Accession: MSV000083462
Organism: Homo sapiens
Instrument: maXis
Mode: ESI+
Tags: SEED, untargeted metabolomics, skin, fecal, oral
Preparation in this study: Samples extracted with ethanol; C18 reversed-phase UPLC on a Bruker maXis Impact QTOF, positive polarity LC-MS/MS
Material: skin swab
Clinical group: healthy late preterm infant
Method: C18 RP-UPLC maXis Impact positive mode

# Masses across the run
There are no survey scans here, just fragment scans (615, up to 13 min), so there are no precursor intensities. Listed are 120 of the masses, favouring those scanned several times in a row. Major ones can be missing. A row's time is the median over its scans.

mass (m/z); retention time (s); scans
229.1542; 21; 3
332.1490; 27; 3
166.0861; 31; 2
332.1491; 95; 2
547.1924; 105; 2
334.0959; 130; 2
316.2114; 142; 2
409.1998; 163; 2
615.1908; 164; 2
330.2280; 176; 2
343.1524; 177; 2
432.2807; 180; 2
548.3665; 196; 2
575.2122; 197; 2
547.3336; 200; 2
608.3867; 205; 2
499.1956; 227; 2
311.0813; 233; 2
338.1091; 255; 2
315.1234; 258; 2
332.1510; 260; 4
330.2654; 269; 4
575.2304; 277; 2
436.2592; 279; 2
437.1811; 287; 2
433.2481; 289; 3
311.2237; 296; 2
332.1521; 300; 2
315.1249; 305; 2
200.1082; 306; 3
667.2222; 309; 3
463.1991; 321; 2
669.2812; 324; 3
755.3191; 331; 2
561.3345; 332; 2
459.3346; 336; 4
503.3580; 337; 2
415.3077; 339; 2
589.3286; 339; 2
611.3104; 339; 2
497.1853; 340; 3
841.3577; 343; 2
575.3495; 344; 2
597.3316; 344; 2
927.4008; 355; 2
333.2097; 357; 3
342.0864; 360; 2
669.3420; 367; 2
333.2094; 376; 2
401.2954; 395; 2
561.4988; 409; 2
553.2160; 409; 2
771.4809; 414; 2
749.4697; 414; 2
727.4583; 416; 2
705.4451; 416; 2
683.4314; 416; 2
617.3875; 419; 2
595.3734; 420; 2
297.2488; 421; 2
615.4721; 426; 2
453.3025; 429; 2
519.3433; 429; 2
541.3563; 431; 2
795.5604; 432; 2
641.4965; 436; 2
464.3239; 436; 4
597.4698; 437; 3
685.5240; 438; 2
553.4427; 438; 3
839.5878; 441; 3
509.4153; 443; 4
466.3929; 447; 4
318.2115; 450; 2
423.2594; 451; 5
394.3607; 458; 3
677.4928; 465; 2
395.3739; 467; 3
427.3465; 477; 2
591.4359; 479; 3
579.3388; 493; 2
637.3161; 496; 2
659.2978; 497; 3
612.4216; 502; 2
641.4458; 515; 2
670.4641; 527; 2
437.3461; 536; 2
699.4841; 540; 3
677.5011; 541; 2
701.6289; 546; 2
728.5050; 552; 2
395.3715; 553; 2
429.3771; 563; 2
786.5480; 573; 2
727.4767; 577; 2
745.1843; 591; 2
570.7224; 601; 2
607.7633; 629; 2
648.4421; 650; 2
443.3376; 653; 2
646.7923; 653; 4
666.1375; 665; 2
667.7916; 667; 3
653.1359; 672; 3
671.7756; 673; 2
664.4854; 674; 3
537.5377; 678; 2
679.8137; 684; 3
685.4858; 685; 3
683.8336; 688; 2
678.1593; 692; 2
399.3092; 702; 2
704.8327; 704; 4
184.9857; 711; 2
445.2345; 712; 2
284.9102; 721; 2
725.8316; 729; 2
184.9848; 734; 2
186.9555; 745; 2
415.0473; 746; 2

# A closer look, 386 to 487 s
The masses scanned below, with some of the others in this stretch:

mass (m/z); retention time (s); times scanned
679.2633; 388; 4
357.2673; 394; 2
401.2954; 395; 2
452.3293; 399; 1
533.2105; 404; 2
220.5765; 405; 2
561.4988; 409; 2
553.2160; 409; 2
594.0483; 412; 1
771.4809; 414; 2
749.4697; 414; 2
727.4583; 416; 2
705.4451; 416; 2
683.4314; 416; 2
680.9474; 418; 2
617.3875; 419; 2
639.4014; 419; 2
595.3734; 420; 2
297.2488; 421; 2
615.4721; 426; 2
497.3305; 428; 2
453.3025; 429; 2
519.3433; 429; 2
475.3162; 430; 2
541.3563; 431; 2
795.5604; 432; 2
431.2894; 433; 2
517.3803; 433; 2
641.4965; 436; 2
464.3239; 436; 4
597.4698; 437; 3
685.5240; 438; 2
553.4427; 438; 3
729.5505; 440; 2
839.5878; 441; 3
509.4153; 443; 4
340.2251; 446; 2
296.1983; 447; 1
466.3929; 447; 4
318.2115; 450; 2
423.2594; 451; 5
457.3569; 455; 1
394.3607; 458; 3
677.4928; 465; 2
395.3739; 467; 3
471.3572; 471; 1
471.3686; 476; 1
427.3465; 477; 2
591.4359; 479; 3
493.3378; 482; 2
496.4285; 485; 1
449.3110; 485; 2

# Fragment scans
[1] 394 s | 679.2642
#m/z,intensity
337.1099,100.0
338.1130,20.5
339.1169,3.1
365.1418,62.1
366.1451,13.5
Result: Candidate ion formulas, none certain: C33H43O15+ 0.24. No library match.

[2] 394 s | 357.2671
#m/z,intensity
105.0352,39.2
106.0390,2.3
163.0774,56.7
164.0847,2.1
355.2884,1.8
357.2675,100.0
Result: Candidate ion formulas, none certain: C18H37N4OS+ 0.17; C20H37O5+ 0.08. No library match.

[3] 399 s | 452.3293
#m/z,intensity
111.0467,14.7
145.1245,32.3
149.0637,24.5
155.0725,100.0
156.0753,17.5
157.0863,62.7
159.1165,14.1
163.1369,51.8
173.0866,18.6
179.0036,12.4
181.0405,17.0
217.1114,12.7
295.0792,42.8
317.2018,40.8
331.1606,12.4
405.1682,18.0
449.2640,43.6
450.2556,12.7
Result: Best ion formula, uncertain: C28H42N3O2+.

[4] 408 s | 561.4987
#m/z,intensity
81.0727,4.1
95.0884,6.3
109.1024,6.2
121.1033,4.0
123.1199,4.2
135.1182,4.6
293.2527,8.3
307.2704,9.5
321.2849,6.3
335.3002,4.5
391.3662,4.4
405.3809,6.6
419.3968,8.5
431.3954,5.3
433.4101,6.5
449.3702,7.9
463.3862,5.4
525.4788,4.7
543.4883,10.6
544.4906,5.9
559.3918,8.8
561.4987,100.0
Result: Losses from the precursor: H2O to 543.4883, 2 H2O to 525.4788. By mass alone: 135.1182 C10H15+, 121.1033 C9H13+, 109.1024 C8H13+. Formula: undetermined. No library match.

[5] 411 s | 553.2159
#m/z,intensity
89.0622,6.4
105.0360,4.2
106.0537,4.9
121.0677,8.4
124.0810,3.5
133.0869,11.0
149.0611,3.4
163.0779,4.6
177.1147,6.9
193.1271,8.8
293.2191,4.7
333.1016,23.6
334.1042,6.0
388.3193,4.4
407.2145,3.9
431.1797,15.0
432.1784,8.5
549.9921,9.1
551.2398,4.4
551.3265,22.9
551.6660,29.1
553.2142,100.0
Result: Formula: undetermined. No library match.

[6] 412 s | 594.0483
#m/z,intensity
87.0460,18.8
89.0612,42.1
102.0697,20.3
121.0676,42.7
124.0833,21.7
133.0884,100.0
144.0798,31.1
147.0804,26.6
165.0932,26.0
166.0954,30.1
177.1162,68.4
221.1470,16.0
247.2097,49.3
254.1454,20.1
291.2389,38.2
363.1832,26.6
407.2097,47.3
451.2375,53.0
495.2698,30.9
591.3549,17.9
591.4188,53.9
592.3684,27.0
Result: By mass alone: 89.0612 C4H9O2+, 87.0460 C4H7O2+. Often a marker: 89.0612 (polyethylene glycol unit); isomers are possible. Formula: undetermined. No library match.

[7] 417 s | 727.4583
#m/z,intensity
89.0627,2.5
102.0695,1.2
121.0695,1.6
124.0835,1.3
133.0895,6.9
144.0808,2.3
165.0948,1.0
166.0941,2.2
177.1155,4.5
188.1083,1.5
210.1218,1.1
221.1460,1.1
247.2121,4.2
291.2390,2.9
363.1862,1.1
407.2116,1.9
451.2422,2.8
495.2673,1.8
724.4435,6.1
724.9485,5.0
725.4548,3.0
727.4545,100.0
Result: Best ion formula, uncertain: C37H68NaO12+. This ion alone may not settle the call.

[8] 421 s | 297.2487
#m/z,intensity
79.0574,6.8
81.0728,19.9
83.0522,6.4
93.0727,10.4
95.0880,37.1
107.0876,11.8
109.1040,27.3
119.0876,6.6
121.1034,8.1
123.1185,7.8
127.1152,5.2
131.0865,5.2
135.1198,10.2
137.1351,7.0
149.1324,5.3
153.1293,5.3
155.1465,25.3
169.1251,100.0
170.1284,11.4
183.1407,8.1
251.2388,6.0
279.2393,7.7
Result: Formula: undetermined. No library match.

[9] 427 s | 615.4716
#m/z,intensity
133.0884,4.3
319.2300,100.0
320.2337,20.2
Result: Candidate ion formulas, none certain: C37H63N2O5+ 0.12. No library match.

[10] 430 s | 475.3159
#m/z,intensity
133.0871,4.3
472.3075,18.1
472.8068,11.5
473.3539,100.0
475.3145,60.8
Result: Best ion formula, uncertain: C27H43N2O5+. The call may need more than this one scan. Some main peaks are unassigned, so the spectrum may be mixed.

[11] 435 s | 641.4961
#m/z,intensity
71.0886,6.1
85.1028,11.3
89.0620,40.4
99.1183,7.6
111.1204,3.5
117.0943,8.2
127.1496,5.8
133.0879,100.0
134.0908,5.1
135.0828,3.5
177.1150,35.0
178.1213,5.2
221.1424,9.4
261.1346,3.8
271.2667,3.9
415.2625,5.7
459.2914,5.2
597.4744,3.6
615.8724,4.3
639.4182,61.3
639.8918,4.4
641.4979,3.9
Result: By mass alone: 127.1496 C9H19+, 99.1183 C7H15+, 85.1028 C6H13+. Formula: undetermined. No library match.

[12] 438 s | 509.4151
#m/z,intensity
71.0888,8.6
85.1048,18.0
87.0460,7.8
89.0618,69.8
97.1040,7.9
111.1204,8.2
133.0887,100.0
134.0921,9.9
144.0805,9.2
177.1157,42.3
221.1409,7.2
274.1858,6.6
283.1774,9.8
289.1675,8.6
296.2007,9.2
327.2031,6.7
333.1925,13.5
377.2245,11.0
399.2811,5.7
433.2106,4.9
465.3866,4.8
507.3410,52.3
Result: By mass alone: 89.0618 C4H9O2+, 87.0460 C4H7O2+. Often a marker: 89.0618 (polyethylene glycol unit); isomers are possible. Formula: undetermined. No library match.

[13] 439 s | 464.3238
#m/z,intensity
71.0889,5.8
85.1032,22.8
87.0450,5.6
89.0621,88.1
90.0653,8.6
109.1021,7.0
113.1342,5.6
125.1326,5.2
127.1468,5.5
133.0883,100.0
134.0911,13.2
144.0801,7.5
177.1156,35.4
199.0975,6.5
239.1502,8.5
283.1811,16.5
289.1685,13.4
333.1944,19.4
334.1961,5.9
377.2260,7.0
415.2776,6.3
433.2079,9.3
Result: By mass alone: 127.1468 C9H19+, 125.1326 C9H17+, 113.1342 C8H17+, 109.1021 C8H13+, 87.0450 C4H7O2+, 85.1032 C6H13+. Formula: undetermined. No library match.

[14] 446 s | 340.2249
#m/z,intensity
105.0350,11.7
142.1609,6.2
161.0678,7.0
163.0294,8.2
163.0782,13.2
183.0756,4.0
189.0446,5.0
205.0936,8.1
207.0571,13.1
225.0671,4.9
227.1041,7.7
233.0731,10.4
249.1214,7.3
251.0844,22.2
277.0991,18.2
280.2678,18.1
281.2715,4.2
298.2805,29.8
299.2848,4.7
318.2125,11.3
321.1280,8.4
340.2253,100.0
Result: By mass alone: 142.1609 C9H20N+. Formula: undetermined. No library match.

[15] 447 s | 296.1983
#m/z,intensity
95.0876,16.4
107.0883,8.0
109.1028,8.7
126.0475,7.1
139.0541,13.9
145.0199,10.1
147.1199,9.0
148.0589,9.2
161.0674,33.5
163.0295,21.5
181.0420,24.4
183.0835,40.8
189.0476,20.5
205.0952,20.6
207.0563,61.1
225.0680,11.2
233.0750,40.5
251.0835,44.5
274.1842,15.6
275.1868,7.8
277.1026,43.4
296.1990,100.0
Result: By mass alone: 109.1028 C8H13+, 95.0876 C7H11+. Formula: undetermined. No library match.

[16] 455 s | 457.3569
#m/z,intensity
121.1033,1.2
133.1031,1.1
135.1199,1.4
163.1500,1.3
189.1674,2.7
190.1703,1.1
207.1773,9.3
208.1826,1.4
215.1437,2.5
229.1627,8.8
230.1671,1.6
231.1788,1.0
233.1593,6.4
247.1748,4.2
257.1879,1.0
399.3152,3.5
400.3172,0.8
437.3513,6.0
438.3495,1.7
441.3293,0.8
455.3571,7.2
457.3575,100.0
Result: Losses from the precursor: HF to 437.3513. By mass alone: 163.1500 C12H19+. Formula: undetermined. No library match.

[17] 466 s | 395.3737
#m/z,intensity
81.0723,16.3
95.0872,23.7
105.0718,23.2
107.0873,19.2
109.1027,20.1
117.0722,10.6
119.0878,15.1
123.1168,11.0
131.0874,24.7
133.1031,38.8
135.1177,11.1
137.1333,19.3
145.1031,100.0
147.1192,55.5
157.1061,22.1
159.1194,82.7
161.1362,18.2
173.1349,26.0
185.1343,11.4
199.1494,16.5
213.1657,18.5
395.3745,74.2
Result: By mass alone: 137.1333 C10H17+, 135.1177 C10H15+, 109.1027 C8H13+, 107.0873 C8H11+, 95.0872 C7H11+. Formula: undetermined. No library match.

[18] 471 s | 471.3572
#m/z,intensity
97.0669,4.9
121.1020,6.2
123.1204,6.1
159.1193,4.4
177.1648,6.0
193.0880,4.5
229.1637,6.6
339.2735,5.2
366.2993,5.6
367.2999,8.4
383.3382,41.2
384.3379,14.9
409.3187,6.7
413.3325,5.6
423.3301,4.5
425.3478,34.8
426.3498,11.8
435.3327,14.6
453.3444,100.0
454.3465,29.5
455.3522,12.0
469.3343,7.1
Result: Best ion formula, uncertain: C29H47N2O3+. This scan alone may not settle the call. Confidence 0.86.
Annotated peaks:
- 121.1020 C9H13+
- 177.1648 C13H21+
- 193.0880 C11H13O3+
- 366.2993 C22H40NO3+
- 409.3187 C27H41N2O+ (loss of C2H6O2)
- 435.3327 C29H43N2O+ (loss of 2 H2O)
- 453.3444 C29H45N2O2+ (loss of H2O)

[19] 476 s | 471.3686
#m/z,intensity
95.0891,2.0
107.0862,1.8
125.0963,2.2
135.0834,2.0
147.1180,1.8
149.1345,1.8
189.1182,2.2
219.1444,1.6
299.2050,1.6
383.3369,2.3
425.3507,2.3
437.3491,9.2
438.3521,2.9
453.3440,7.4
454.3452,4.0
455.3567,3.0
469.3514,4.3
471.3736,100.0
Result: Losses from the precursor: NH3 to 454.3452. By mass alone: 149.1345 C11H17+. Formula: undetermined. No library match.

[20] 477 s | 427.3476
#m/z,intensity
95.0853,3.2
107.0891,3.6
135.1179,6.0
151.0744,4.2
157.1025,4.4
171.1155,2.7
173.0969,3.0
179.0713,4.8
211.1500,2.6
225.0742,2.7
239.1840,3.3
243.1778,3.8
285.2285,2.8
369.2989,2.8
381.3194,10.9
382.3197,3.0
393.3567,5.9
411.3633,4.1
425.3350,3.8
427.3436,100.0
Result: Losses from the precursor: H2S to 393.3567. By mass alone: 135.1179 C10H15+. Formula: undetermined. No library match.

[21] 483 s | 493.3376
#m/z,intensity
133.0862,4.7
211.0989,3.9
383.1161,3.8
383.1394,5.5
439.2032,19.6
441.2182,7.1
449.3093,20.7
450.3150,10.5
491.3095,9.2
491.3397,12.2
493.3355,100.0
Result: Best ion formula, uncertain: C29H46N2NaO3+. This ion alone may not settle the call.

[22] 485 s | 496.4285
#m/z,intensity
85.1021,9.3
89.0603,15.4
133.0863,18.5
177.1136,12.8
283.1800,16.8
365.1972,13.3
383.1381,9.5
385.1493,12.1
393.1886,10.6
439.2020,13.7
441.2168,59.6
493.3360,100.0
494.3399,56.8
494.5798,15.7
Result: By mass alone: 89.0603 C4H9O2+, 85.1021 C6H13+. Often a marker: 89.0603 (polyethylene glycol unit); isomers are possible. Formula: undetermined. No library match.

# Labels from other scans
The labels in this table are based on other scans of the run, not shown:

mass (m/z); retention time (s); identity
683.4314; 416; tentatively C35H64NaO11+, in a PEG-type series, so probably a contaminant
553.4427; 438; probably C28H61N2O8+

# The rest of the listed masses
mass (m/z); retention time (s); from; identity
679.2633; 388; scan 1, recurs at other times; unlabelled (perhaps background, or a peak's tail)
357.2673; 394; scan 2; unlabelled
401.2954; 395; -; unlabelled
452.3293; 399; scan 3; tentatively C28H42N3O2+
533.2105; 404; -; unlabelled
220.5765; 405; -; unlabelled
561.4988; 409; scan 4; unlabelled
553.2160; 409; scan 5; unlabelled
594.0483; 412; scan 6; unlabelled
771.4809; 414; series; likely an ethoxylated polymer, in a series 44.026 Da apart in neutral mass
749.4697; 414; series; likely an ethoxylated polymer, in a series 44.026 Da apart in neutral mass
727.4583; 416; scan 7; tentatively C37H68NaO12+, in a PEG-type series, so probably a contaminant
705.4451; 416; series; likely an ethoxylated polymer, in a series 44.026 Da apart in neutral mass
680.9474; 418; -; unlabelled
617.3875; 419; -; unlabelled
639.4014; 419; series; likely an ethoxylated polymer, in a series 44.026 Da apart in neutral mass
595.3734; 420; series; likely an ethoxylated polymer, in a series 44.026 Da apart in neutral mass
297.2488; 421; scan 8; unlabelled
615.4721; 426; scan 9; unlabelled
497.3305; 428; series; likely an ethoxylated polymer, in a series 44.026 Da apart in neutral mass
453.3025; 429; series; likely an ethoxylated polymer, in a series 44.026 Da apart in neutral mass
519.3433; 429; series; likely an ethoxylated polymer, in a series 44.026 Da apart in neutral mass
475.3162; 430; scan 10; tentatively C27H43N2O5+ (the spectrum may be mixed)
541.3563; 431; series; likely an ethoxylated polymer, in a series 44.026 Da apart in neutral mass
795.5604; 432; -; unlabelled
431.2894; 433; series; likely an ethoxylated polymer, in a series 44.026 Da apart in neutral mass
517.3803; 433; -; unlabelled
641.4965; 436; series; likely an ethoxylated polymer, in a series 44.026 Da apart in neutral mass
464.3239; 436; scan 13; unlabelled
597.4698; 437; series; likely an ethoxylated polymer, in a series 44.026 Da apart in neutral mass
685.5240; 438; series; likely an ethoxylated polymer, in a series 44.026 Da apart in neutral mass
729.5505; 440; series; likely an ethoxylated polymer, in a series 44.026 Da apart in neutral mass
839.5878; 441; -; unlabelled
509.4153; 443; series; likely an ethoxylated polymer, in a series 44.026 Da apart in neutral mass
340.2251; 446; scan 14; unlabelled
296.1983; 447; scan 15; unlabelled
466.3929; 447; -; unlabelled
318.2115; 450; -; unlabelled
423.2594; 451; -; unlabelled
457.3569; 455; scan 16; unlabelled
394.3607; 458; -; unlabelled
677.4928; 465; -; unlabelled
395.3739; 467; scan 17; unlabelled
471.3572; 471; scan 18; tentatively C29H47N2O3+
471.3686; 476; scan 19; unlabelled
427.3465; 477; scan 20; unlabelled
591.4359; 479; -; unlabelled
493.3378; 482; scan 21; tentatively C29H46N2NaO3+
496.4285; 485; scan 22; unlabelled
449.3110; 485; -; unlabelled